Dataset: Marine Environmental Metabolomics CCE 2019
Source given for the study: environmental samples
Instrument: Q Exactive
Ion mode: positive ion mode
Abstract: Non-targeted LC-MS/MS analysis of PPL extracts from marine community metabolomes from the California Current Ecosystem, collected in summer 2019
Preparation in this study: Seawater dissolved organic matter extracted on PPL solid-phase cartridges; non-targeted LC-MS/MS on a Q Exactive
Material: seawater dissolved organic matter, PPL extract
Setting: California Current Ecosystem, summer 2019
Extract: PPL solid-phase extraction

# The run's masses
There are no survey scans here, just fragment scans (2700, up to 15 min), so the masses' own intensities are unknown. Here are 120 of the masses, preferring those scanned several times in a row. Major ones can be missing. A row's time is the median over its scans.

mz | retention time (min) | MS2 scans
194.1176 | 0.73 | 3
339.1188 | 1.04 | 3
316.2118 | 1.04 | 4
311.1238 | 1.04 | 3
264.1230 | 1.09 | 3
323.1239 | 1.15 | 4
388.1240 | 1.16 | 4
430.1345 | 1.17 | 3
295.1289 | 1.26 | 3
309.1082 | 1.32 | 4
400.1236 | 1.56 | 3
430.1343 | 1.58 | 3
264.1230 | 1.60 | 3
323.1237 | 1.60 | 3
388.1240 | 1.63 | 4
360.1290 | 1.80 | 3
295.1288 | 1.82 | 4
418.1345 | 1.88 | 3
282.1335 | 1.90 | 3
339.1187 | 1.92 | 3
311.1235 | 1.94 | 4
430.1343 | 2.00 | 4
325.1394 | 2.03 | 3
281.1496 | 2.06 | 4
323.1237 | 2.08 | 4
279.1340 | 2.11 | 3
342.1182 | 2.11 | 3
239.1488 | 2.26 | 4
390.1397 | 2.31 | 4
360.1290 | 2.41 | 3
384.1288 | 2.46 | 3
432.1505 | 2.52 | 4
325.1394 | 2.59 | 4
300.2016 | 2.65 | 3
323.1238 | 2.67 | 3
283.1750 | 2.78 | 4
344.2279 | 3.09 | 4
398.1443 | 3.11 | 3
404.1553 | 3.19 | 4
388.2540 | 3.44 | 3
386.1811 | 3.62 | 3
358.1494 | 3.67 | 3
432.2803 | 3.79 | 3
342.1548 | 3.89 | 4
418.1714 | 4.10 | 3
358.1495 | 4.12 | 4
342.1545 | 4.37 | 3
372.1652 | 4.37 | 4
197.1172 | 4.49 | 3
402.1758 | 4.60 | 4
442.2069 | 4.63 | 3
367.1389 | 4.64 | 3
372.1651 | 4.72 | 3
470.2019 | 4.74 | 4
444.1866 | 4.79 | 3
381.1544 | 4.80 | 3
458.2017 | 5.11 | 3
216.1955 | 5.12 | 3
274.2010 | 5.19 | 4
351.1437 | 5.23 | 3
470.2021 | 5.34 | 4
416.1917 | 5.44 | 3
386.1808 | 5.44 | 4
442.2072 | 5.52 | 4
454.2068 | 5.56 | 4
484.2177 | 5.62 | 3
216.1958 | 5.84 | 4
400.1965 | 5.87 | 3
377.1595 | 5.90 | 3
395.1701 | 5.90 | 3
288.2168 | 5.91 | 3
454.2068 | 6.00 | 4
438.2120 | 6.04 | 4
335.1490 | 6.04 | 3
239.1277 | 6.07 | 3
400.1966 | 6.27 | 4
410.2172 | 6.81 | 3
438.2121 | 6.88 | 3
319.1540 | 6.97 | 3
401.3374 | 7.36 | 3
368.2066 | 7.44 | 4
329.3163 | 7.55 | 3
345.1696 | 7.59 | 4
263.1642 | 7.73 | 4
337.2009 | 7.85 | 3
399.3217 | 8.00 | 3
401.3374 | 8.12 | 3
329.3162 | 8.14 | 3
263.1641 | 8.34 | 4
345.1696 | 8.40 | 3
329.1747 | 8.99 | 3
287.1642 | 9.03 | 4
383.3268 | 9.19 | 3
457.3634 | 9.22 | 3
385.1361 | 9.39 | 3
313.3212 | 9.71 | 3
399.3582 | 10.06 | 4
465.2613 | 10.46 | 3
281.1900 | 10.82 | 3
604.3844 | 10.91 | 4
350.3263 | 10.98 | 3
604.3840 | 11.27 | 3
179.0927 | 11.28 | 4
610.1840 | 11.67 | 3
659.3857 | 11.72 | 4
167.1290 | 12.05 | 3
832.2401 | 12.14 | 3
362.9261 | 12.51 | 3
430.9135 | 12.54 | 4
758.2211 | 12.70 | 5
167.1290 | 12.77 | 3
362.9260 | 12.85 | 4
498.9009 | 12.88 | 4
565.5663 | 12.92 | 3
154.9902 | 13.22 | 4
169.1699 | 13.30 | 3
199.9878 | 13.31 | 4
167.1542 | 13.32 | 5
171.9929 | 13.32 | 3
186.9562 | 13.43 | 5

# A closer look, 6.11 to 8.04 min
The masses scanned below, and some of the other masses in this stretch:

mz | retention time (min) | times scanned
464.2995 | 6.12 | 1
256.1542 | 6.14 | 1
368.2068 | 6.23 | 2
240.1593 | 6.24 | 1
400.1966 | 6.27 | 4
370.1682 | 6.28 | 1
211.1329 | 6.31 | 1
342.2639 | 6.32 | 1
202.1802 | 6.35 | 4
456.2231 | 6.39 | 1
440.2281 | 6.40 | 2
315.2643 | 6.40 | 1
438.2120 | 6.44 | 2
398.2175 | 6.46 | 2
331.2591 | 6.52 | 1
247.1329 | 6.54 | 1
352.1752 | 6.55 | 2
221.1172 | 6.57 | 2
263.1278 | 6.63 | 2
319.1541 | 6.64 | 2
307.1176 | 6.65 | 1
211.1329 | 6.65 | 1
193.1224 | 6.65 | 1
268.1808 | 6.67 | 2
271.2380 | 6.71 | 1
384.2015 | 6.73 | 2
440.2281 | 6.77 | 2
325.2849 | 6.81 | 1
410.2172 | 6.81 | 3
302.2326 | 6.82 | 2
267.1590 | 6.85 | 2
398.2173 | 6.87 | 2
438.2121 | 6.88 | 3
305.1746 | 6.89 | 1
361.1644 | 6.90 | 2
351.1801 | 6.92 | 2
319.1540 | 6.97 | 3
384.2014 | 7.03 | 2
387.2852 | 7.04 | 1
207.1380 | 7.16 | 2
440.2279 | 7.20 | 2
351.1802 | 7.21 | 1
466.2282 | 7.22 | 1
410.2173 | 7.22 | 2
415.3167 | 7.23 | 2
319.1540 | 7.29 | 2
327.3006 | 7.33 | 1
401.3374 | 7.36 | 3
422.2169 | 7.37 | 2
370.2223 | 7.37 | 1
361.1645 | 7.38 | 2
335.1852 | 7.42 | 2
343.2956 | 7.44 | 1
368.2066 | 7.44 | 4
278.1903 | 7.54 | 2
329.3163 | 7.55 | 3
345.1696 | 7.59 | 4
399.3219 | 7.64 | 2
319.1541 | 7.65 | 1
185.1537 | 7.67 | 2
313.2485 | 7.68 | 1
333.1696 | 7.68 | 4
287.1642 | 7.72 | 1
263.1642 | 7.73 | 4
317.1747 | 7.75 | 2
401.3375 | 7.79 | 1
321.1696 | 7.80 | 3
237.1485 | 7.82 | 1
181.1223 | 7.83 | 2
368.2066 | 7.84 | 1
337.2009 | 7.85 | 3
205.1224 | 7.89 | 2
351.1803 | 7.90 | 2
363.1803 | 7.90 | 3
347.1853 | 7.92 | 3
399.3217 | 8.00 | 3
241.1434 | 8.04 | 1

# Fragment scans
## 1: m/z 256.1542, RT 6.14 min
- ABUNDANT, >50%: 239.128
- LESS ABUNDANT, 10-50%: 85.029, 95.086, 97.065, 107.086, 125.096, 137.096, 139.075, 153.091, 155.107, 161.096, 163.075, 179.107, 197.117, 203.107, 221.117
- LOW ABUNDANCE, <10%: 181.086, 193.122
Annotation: Likely formula C13H18O4 ([M+NH4]+, ion C13H22NO4+).
Peak formulas, by exact mass:
  239.128 = C13H19O4+
  221.117 = C13H17O3+
  203.107 = C13H15O2+
  197.117 = C11H17O3+
  193.122 = C12H17O2+
  181.086 = C10H13O3+
  179.107 = C11H15O2+
  163.075 = C10H11O2+
  161.096 = C11H13O+
  155.107 = C9H15O2+
  153.091 = C9H13O2+
  139.075 = C8H11O2+
  137.096 = C9H13O+
  125.096 = C8H13O+
  107.086 = C8H11+
  97.065 = C6H9O+
  95.086 = C7H11+
  85.029 = C4H5O2+

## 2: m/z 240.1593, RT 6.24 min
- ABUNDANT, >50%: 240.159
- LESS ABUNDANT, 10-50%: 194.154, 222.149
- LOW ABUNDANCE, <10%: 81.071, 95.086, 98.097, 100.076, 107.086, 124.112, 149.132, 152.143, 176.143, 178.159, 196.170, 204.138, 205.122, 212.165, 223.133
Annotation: Composition C13H22NO3+; not identified further.
Peak formulas, by exact mass:
  240.159 = precursor
  223.133 = C13H19O3+
  222.149 = C13H20NO2+
  212.165 = C12H22NO2+
  205.122 = C13H17O2+
  204.138 = C13H18NO+
  196.170 = C12H22NO+
  194.154 = C12H20NO+
  178.159 = C12H20N+
  176.143 = C12H18N+
  152.143 = C10H18N+
  149.132 = C11H17+
  124.112 = C8H14N+
  107.086 = C8H11+
  100.076 = C5H10NO+
  98.097 = C6H12N+
  95.086 = C7H11+
  81.071 = C6H9+

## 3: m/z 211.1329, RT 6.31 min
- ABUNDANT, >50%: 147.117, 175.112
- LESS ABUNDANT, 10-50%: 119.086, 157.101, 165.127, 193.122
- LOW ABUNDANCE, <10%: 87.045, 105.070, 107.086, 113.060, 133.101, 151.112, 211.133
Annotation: Composition C12H19O3+; not identified further.
Peak formulas, by exact mass:
  211.133 = precursor
  193.122 = C12H17O2+
  175.112 = C12H15O+
  165.127 = C11H17O+
  157.101 = C12H13+
  151.112 = C10H15O+
  147.117 = C11H15+
  133.101 = C10H13+
  119.086 = C9H11+
  107.086 = C8H11+
  105.070 = C8H9+

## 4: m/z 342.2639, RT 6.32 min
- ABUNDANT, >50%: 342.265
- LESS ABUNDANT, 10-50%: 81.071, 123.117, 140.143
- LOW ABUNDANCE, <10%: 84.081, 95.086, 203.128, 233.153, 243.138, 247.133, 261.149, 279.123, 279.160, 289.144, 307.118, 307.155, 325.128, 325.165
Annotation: Composition C19H36NO4+; not identified further. Class: Fatty Acyls.
Peak formulas, by exact mass:
  342.265 = precursor
  203.128 = C10H19O4+
  140.143 = C9H18N+
  123.117 = C9H15+
  95.086 = C7H11+
  84.081 = C5H10N+
  81.071 = C6H9+

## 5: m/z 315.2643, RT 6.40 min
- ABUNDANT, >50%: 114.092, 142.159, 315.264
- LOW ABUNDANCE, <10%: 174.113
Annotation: [M+H]+ of C17H34N2O3; a weak lead is 5-[4-(octylamino)butylamino]-5-oxopentanoic acid, CCCCCCCCNCCCCNC(=O)CCCC(=O)O or something close to it.
Peak formulas, by exact mass:
  315.264 = precursor
  174.113 = C8H16NO3+
  142.159 = C9H20N+
  114.092 = C6H12NO+

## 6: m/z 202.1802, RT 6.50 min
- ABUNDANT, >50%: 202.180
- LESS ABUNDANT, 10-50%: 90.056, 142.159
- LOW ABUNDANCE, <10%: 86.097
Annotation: Likely formula C11H23NO2 ([M+H]+, ion C11H24NO2+). Class: Carboxylic acids and derivatives.
Peak formulas, by exact mass:
  202.180 = precursor
  142.159 = C9H20N+
  90.056 = C3H8NO2+
Possible structures for C11H23NO2 [M+H]+ (probability):
  3-(octylamino)propanoic acid, CCCCCCCCNCCC(=O)O 0.12
  2-methoxy-N-octylacetamide, CCCCCCCCNC(=O)COC 0.06
  methyl 2-(2-ethylhexylamino)acetate, CCCCC(CC)CNCC(=O)OC 0.03
  not listed 0.79

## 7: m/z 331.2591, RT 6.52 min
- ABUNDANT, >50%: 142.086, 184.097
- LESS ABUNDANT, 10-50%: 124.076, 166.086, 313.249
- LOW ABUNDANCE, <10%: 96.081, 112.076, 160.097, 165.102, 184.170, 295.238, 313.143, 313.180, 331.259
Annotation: Likely formula C17H34N2O4 ([M+H]+, ion C17H35N2O4+).
Peak formulas, by exact mass:
  331.259 = precursor
  184.170 = C11H22NO+
  166.086 = C9H12NO2+
  160.097 = C7H14NO3+
  142.086 = C7H12NO2+
  124.076 = C7H10NO+
  112.076 = C6H10NO+
  96.081 = C6H10N+
Possible structures for C17H34N2O4 [M+H]+ (probability):
  CCCCCCCCNC(=O)CCNC(=O)C(O)C(C)(C)CO (in silico) 0.10
  not listed 0.90

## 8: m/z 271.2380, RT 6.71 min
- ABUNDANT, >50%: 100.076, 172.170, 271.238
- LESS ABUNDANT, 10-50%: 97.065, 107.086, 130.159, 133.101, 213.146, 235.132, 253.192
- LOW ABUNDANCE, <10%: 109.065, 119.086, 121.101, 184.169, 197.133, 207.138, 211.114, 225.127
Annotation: Likely formula C15H30N2O2 ([M+H]+, ion C15H31N2O2+).
Peak formulas, by exact mass:
  271.238 = precursor
  184.169 = C11H22NO+
  172.170 = C10H22NO+
  133.101 = C10H13+
  130.159 = C8H20N+
  121.101 = C9H13+
  119.086 = C9H11+
  109.065 = C7H9O+
  107.086 = C8H11+
  100.076 = C5H10NO+
  97.065 = C6H9O+

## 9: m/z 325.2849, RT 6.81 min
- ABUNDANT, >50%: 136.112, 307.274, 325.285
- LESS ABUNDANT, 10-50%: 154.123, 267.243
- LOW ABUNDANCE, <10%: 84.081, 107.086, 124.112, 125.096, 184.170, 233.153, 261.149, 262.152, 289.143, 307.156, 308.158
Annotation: Likely formula C19H36N2O2 ([M+H]+, ion C19H37N2O2+).

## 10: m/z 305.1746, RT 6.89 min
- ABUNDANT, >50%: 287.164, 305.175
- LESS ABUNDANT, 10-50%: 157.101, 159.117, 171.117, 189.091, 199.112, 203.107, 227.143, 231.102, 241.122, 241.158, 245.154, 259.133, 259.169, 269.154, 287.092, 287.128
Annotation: Composition C18H25O4+; not identified further.
Peak formulas, by exact mass:
  305.175 = precursor
  269.154 = C18H21O2+
  259.133 = C16H19O3+
  245.154 = C16H21O2+
  231.102 = C14H15O3+
  227.143 = C16H19O+
  203.107 = C13H15O2+
  199.112 = C14H15O+
  189.091 = C12H13O2+
  171.117 = C13H15+
  159.117 = C12H15+
  157.101 = C12H13+

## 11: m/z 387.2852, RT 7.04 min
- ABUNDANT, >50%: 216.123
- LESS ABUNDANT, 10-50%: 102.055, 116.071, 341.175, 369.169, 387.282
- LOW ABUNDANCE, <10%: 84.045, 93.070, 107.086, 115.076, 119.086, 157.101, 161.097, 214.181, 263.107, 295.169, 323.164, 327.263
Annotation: Fragments with one fitting formula: 119.086 C9H11+, 116.071 C5H10NO2+, 115.076 C6H11O2+, 107.086 C8H11+, 102.055 C4H8NO2+, 93.070 C7H9+, 84.045 C4H6NO+. Candidate ion formulas, none certain: C20H39N2O5+, score 0.38. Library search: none.

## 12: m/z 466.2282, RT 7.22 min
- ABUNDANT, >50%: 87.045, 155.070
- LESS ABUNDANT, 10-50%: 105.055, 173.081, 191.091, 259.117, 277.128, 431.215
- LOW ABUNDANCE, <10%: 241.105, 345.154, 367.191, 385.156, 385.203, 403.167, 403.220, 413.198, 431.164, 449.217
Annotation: [M+NH4]+ of C20H32O11, probably CC(O)CC(=O)OC(C)CC(=O)OC(C)CC(=O)OC(C)CC(=O)OC(C)CC(=O)O. Class: Carboxylic acids and derivatives.
Peak formulas, by exact mass:
  431.215 = C20H33NO9+•
  191.091 = C8H15O5+
  173.081 = C8H13O4+
  155.070 = C8H11O3+
  105.055 = C4H9O3+
  87.045 = C4H7O2+
Possible structures for C20H32O11 [M+NH4]+ (probability):
  CC(O)CC(=O)OC(C)CC(=O)OC(C)CC(=O)OC(C)CC(=O)OC(C)CC(=O)O 0.71
  not listed 0.29

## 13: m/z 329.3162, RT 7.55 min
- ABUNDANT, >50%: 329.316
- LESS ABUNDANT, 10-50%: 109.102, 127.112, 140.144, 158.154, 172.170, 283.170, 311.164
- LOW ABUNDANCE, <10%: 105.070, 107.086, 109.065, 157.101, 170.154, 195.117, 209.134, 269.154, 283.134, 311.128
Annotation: Composition C19H41N2O2+; not identified further. This scan alone may not settle the call.
Peak formulas, by exact mass:
  329.316 = precursor
  172.170 = C10H22NO+
  170.154 = C10H20NO+
  158.154 = C9H20NO+
  140.144 = C9H18N+
  127.112 = C8H15O+
  109.102 = C8H13+
  109.065 = C7H9O+
  107.086 = C8H11+
  105.070 = C8H9+

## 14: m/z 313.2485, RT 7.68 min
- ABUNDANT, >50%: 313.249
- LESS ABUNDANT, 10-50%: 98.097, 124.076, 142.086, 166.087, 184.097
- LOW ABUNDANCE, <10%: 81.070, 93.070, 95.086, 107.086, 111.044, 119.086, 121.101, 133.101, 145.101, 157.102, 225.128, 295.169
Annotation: Best ion formula, uncertain: C17H33N2O3+. This ion alone may not settle the call.
Peak formulas, by exact mass:
  313.249 = precursor
  184.097 = C9H14NO3+
  166.087 = C9H12NO2+
  157.102 = C12H13+
  142.086 = C7H12NO2+
  133.101 = C10H13+
  124.076 = C7H10NO+
  121.101 = C9H13+
  119.086 = C9H11+
  111.044 = C6H7O2+
  107.086 = C8H11+
  98.097 = C6H12N+
  95.086 = C7H11+
  93.070 = C7H9+
  81.070 = C6H9+

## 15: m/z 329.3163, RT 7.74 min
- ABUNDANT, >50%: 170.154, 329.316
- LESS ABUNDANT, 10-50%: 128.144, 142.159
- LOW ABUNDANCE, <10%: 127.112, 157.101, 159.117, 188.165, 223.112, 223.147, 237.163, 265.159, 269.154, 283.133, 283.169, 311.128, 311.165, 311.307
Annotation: Likely formula C19H40N2O2 ([M+H]+, ion C19H41N2O2+).
Peak formulas, by exact mass:
  329.316 = precursor
  311.307 = C19H39N2O+
  188.165 = C10H22NO2+
  170.154 = C10H20NO+
  159.117 = C12H15+
  142.159 = C9H20N+
  128.144 = C8H18N+
  127.112 = C8H15O+

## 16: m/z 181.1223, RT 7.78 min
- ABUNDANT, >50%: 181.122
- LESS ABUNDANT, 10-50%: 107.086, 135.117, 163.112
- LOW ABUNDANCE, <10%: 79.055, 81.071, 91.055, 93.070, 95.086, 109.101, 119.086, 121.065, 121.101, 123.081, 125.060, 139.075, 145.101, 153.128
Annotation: [M+H]+, C11H16O2, C1(=O)C=C2C(C)(C)CCCC2(C)O1, Dihydroactinidiolide [level 2]. Compound class: Organoheterocyclic compounds / Benzofurans.
Peak formulas, by exact mass:
  181.122 = precursor
  163.112 = C11H15O+
  153.128 = C10H17O+
  139.075 = C8H11O2+
  135.117 = C10H15+
  125.060 = C7H9O2+
  123.081 = C8H11O+
  121.101 = C9H13+
  121.065 = C8H9O+
  119.086 = C9H11+
  109.101 = C8H13+
  107.086 = C8H11+
  95.086 = C7H11+
  93.070 = C7H9+
  91.055 = C7H7+
  81.071 = C6H9+
  79.055 = C6H7+

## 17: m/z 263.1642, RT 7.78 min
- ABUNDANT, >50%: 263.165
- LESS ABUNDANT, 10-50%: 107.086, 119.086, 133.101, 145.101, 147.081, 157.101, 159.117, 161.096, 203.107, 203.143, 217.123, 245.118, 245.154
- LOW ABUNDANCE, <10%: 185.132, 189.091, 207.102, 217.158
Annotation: Composition C16H23O3+; not identified further.
Peak formulas, by exact mass:
  263.165 = precursor
  245.154 = C16H21O2+
  217.123 = C14H17O2+
  207.102 = C12H15O3+
  203.143 = C14H19O+
  203.107 = C13H15O2+
  189.091 = C12H13O2+
  185.132 = C14H17+
  161.096 = C11H13O+
  159.117 = C12H15+
  157.101 = C12H13+
  147.081 = C10H11O+
  133.101 = C10H13+
  119.086 = C9H11+
  107.086 = C8H11+

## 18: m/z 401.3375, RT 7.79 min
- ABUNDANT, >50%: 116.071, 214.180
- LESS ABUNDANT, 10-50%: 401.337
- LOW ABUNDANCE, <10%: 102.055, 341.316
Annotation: Likely formula C22H44N2O4 ([M+H]+, ion C22H45N2O4+).
Peak formulas, by exact mass:
  401.337 = precursor
  214.180 = C12H24NO2+
  116.071 = C5H10NO2+

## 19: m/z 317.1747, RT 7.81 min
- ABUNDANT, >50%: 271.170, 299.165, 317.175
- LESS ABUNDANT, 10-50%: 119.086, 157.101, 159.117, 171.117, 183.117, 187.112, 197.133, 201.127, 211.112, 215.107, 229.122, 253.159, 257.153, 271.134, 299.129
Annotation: Composition C19H25O4+; not identified further.
Peak formulas, by exact mass:
  317.175 = precursor
  299.165 = C19H23O3+
  271.170 = C18H23O2+
  271.134 = C17H19O3+
  253.159 = C18H21O+
  229.122 = C15H17O2+
  215.107 = C14H15O2+
  211.112 = C15H15O+
  201.127 = C14H17O+
  197.133 = C15H17+
  187.112 = C13H15O+
  183.117 = C14H15+
  171.117 = C13H15+
  159.117 = C12H15+
  157.101 = C12H13+
  119.086 = C9H11+

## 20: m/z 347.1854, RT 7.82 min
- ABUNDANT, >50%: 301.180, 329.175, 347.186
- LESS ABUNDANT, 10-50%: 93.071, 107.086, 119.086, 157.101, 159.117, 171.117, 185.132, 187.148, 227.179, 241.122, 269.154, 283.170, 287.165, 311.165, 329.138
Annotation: Composition C20H27O5+; not identified further.
Peak formulas, by exact mass:
  347.186 = precursor
  329.175 = C20H25O4+
  311.165 = C20H23O3+
  301.180 = C19H25O3+
  287.165 = C18H23O3+
  283.170 = C19H23O2+
  269.154 = C18H21O2+
  227.179 = C17H23+
  187.148 = C14H19+
  185.132 = C14H17+
  171.117 = C13H15+
  159.117 = C12H15+
  157.101 = C12H13+
  119.086 = C9H11+
  107.086 = C8H11+
  93.071 = C7H9+

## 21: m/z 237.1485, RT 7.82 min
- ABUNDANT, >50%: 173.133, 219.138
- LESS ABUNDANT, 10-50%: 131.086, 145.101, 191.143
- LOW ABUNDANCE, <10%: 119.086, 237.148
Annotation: Likely formula C14H20O3 ([M+H]+, ion C14H21O3+).
Peak formulas, by exact mass:
  237.148 = precursor
  219.138 = C14H19O2+
  191.143 = C13H19O+
  173.133 = C13H17+
  131.086 = C10H11+
  119.086 = C9H11+

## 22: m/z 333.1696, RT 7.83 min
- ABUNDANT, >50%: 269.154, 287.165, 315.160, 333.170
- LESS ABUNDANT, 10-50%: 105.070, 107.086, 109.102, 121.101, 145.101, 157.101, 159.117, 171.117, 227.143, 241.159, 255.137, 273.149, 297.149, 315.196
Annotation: Composition C19H25O5+; not identified further.
Peak formulas, by exact mass:
  333.170 = precursor
  315.160 = C19H23O4+
  297.149 = C19H21O3+
  287.165 = C18H23O3+
  273.149 = C17H21O3+
  269.154 = C18H21O2+
  241.159 = C17H21O+
  227.143 = C16H19O+
  171.117 = C13H15+
  159.117 = C12H15+
  157.101 = C12H13+
  121.101 = C9H13+
  109.102 = C8H13+
  107.086 = C8H11+
  105.070 = C8H9+

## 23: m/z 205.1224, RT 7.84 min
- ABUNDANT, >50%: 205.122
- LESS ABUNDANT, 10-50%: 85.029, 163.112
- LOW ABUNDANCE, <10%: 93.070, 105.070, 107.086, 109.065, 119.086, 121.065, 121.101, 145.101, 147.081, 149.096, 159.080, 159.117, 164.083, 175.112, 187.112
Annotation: Composition C13H17O2+; not identified further.
Peak formulas, by exact mass:
  205.122 = precursor
  187.112 = C13H15O+
  175.112 = C12H15O+
  163.112 = C11H15O+
  159.117 = C12H15+
  159.080 = C11H11O+
  149.096 = C10H13O+
  147.081 = C10H11O+
  121.101 = C9H13+
  121.065 = C8H9O+
  119.086 = C9H11+
  109.065 = C7H9O+
  107.086 = C8H11+
  105.070 = C8H9+
  93.070 = C7H9+
  85.029 = C4H5O2+

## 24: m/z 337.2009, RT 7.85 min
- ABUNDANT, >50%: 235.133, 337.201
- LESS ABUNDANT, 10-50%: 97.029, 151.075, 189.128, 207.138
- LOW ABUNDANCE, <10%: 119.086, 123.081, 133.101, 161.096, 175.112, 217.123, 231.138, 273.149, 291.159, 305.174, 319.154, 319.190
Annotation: Likely formula C19H28O5 ([M+H]+, ion C19H29O5+).
Peak formulas, by exact mass:
  337.201 = precursor
  291.159 = C17H23O4+
  273.149 = C17H21O3+
  235.133 = C14H19O3+
  231.138 = C15H19O2+
  217.123 = C14H17O2+
  207.138 = C13H19O2+
  189.128 = C13H17O+
  175.112 = C12H15O+
  161.096 = C11H13O+
  151.075 = C9H11O2+
  133.101 = C10H13+
  123.081 = C8H11O+
  119.086 = C9H11+
  97.029 = C5H5O2+

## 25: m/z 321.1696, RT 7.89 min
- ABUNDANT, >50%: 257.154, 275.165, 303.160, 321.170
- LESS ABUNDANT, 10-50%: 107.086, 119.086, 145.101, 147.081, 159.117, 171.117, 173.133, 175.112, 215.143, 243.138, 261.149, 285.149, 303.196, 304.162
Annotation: Likely formula C18H24O5 ([M+H]+, ion C18H25O5+).
Peak formulas, by exact mass:
  321.170 = precursor
  303.160 = C18H23O4+
  285.149 = C18H21O3+
  275.165 = C17H23O3+
  261.149 = C16H21O3+
  257.154 = C17H21O2+
  215.143 = C15H19O+
  175.112 = C12H15O+
  173.133 = C13H17+
  171.117 = C13H15+
  159.117 = C12H15+
  147.081 = C10H11O+
  119.086 = C9H11+
  107.086 = C8H11+

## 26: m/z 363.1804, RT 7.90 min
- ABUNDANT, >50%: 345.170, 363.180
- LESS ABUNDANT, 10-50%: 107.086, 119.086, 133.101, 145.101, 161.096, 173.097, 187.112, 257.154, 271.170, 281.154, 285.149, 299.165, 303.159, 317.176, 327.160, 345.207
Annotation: Composition C20H27O6+; not identified further.
Peak formulas, by exact mass:
  363.180 = precursor
  345.170 = C20H25O5+
  327.160 = C20H23O4+
  317.176 = C19H25O4+
  303.159 = C18H23O4+
  299.165 = C19H23O3+
  281.154 = C19H21O2+
  271.170 = C18H23O2+
  257.154 = C17H21O2+
  187.112 = C13H15O+
  173.097 = C12H13O+
  161.096 = C11H13O+
  133.101 = C10H13+
  119.086 = C9H11+
  107.086 = C8H11+

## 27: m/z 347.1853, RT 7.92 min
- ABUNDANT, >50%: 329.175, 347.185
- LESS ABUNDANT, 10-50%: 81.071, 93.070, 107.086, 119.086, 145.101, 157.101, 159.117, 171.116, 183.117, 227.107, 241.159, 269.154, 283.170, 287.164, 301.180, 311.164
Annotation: Composition C20H27O5+; not identified further.
Peak formulas, by exact mass:
  347.185 = precursor
  329.175 = C20H25O4+
  311.164 = C20H23O3+
  301.180 = C19H25O3+
  283.170 = C19H23O2+
  269.154 = C18H21O2+
  241.159 = C17H21O+
  227.107 = C15H15O2+
  183.117 = C14H15+
  159.117 = C12H15+
  157.101 = C12H13+
  119.086 = C9H11+
  107.086 = C8H11+
  93.070 = C7H9+
  81.071 = C6H9+

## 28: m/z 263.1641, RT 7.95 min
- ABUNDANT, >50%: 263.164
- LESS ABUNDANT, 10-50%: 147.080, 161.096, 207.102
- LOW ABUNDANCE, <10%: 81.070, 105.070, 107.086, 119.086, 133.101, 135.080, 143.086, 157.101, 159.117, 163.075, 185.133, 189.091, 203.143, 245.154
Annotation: Composition C16H23O3+; not identified further.
Peak formulas, by exact mass:
  263.164 = precursor
  245.154 = C16H21O2+
  207.102 = C12H15O3+
  203.143 = C14H19O+
  189.091 = C12H13O2+
  185.133 = C14H17+
  163.075 = C10H11O2+
  161.096 = C11H13O+
  159.117 = C12H15+
  157.101 = C12H13+
  147.080 = C10H11O+
  143.086 = C11H11+
  135.080 = C9H11O+
  133.101 = C10H13+
  119.086 = C9H11+
  107.086 = C8H11+
  105.070 = C8H9+
  81.070 = C6H9+

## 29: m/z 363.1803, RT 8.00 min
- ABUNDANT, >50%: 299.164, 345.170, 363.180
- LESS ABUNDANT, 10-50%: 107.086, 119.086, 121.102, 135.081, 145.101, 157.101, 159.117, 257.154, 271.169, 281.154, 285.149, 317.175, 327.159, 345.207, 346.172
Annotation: Composition C20H27O6+; not identified further.
Peak formulas, by exact mass:
  363.180 = precursor
  345.170 = C20H25O5+
  327.159 = C20H23O4+
  317.175 = C19H25O4+
  285.149 = C18H21O3+
  281.154 = C19H21O2+
  271.169 = C18H23O2+
  257.154 = C17H21O2+
  159.117 = C12H15+
  157.101 = C12H13+
  135.081 = C9H11O+
  121.102 = C9H13+
  119.086 = C9H11+
  107.086 = C8H11+

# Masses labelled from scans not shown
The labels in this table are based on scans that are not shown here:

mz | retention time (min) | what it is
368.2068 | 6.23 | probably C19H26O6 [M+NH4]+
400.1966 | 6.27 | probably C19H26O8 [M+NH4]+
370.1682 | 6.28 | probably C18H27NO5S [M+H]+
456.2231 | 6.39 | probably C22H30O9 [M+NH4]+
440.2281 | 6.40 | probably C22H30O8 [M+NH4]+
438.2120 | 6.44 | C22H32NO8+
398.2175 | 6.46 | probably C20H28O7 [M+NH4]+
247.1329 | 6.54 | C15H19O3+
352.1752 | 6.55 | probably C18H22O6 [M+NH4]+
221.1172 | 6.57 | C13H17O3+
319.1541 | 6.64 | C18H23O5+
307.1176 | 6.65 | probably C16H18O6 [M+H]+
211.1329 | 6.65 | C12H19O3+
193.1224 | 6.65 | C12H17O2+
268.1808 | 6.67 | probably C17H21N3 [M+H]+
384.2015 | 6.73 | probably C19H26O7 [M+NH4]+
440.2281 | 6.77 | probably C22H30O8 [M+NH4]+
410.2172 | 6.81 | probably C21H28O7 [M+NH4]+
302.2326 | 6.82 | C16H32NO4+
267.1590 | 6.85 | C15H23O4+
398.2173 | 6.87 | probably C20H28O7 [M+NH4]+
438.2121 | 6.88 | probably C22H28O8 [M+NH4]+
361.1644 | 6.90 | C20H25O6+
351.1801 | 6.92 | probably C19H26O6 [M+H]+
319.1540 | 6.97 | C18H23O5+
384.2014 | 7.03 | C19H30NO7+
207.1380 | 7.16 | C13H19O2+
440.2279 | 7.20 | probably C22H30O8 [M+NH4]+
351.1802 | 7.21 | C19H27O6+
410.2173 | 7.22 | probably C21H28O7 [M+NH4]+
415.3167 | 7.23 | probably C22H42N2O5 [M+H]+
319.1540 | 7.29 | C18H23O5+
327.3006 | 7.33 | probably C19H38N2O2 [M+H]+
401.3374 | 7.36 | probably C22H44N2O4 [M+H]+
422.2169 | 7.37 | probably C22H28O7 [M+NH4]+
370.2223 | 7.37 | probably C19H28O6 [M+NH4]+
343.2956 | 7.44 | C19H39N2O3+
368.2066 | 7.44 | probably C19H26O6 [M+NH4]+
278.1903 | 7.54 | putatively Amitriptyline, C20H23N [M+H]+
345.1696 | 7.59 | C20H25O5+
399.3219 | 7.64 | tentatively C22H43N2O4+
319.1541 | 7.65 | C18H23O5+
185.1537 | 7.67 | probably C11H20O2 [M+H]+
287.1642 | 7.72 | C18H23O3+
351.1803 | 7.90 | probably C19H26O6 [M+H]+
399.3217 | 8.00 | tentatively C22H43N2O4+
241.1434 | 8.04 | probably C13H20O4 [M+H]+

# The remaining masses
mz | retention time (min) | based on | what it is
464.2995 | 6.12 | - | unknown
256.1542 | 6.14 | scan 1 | probably C13H18O4 [M+NH4]+
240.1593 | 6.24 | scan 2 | C13H22NO3+
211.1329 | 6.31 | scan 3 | C12H19O3+
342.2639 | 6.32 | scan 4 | C19H36NO4+
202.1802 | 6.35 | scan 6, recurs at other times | probably C11H23NO2 [M+H]+ (perhaps background, or a peak's tail)
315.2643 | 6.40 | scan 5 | tentatively 5-[4-(octylamino)butylamino]-5-oxopentanoic acid or an isomer, C17H34N2O3 [M+H]+
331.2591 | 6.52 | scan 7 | probably C17H34N2O4 [M+H]+
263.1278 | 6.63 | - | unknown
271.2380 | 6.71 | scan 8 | probably C15H30N2O2 [M+H]+
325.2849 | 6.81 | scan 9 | probably C19H36N2O2 [M+H]+
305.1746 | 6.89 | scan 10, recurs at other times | C18H25O4+ (perhaps background, or a peak's tail)
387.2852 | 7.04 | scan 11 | unknown
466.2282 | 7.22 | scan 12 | likely CC(O)CC(=O)OC(C)CC(=O)OC(C)CC(=O)OC(C)CC(=O)OC(C)CC(=O)O, C20H32O11 [M+NH4]+
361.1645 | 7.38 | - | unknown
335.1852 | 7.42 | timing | probably [M+H-H2O]+ of the molecule that gives 370.2223 (C19H28O6)
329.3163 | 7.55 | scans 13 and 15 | probably C19H40N2O2 [M+H]+
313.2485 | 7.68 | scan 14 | tentatively C17H33N2O3+
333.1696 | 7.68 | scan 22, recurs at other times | C19H25O5+ (perhaps background, or a peak's tail)
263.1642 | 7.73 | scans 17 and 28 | C16H23O3+
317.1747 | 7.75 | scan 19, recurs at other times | C19H25O4+ (perhaps background, or a peak's tail)
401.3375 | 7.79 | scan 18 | probably C22H44N2O4 [M+H]+
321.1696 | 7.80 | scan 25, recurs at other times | probably C18H24O5 [M+H]+ (perhaps background, or a peak's tail)
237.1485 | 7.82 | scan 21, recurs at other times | probably C14H20O3 [M+H]+ (perhaps background, or a peak's tail)
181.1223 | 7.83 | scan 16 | putatively Dihydroactinidiolide, C11H16O2 [M+H]+
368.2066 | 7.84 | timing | probably [M+NH4]+ of the molecule that gives 351.1803 (C19H26O6)
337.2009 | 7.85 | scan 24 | probably C19H28O5 [M+H]+
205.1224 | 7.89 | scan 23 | C13H17O2+
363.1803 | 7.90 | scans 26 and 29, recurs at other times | C20H27O6+ (perhaps background, or a peak's tail)
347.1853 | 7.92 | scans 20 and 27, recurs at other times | C20H27O5+ (perhaps background, or a peak's tail)

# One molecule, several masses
- At 7.37 min, 2 masses probably come from one molecule, C19H28O6: 370.2223 [M+NH4]+ and 335.1852 [M+H-H2O]+.
- At 7.90 min, 2 masses probably come from one molecule, C19H26O6: 351.1803 [M+H]+ and 368.2066 [M+NH4]+.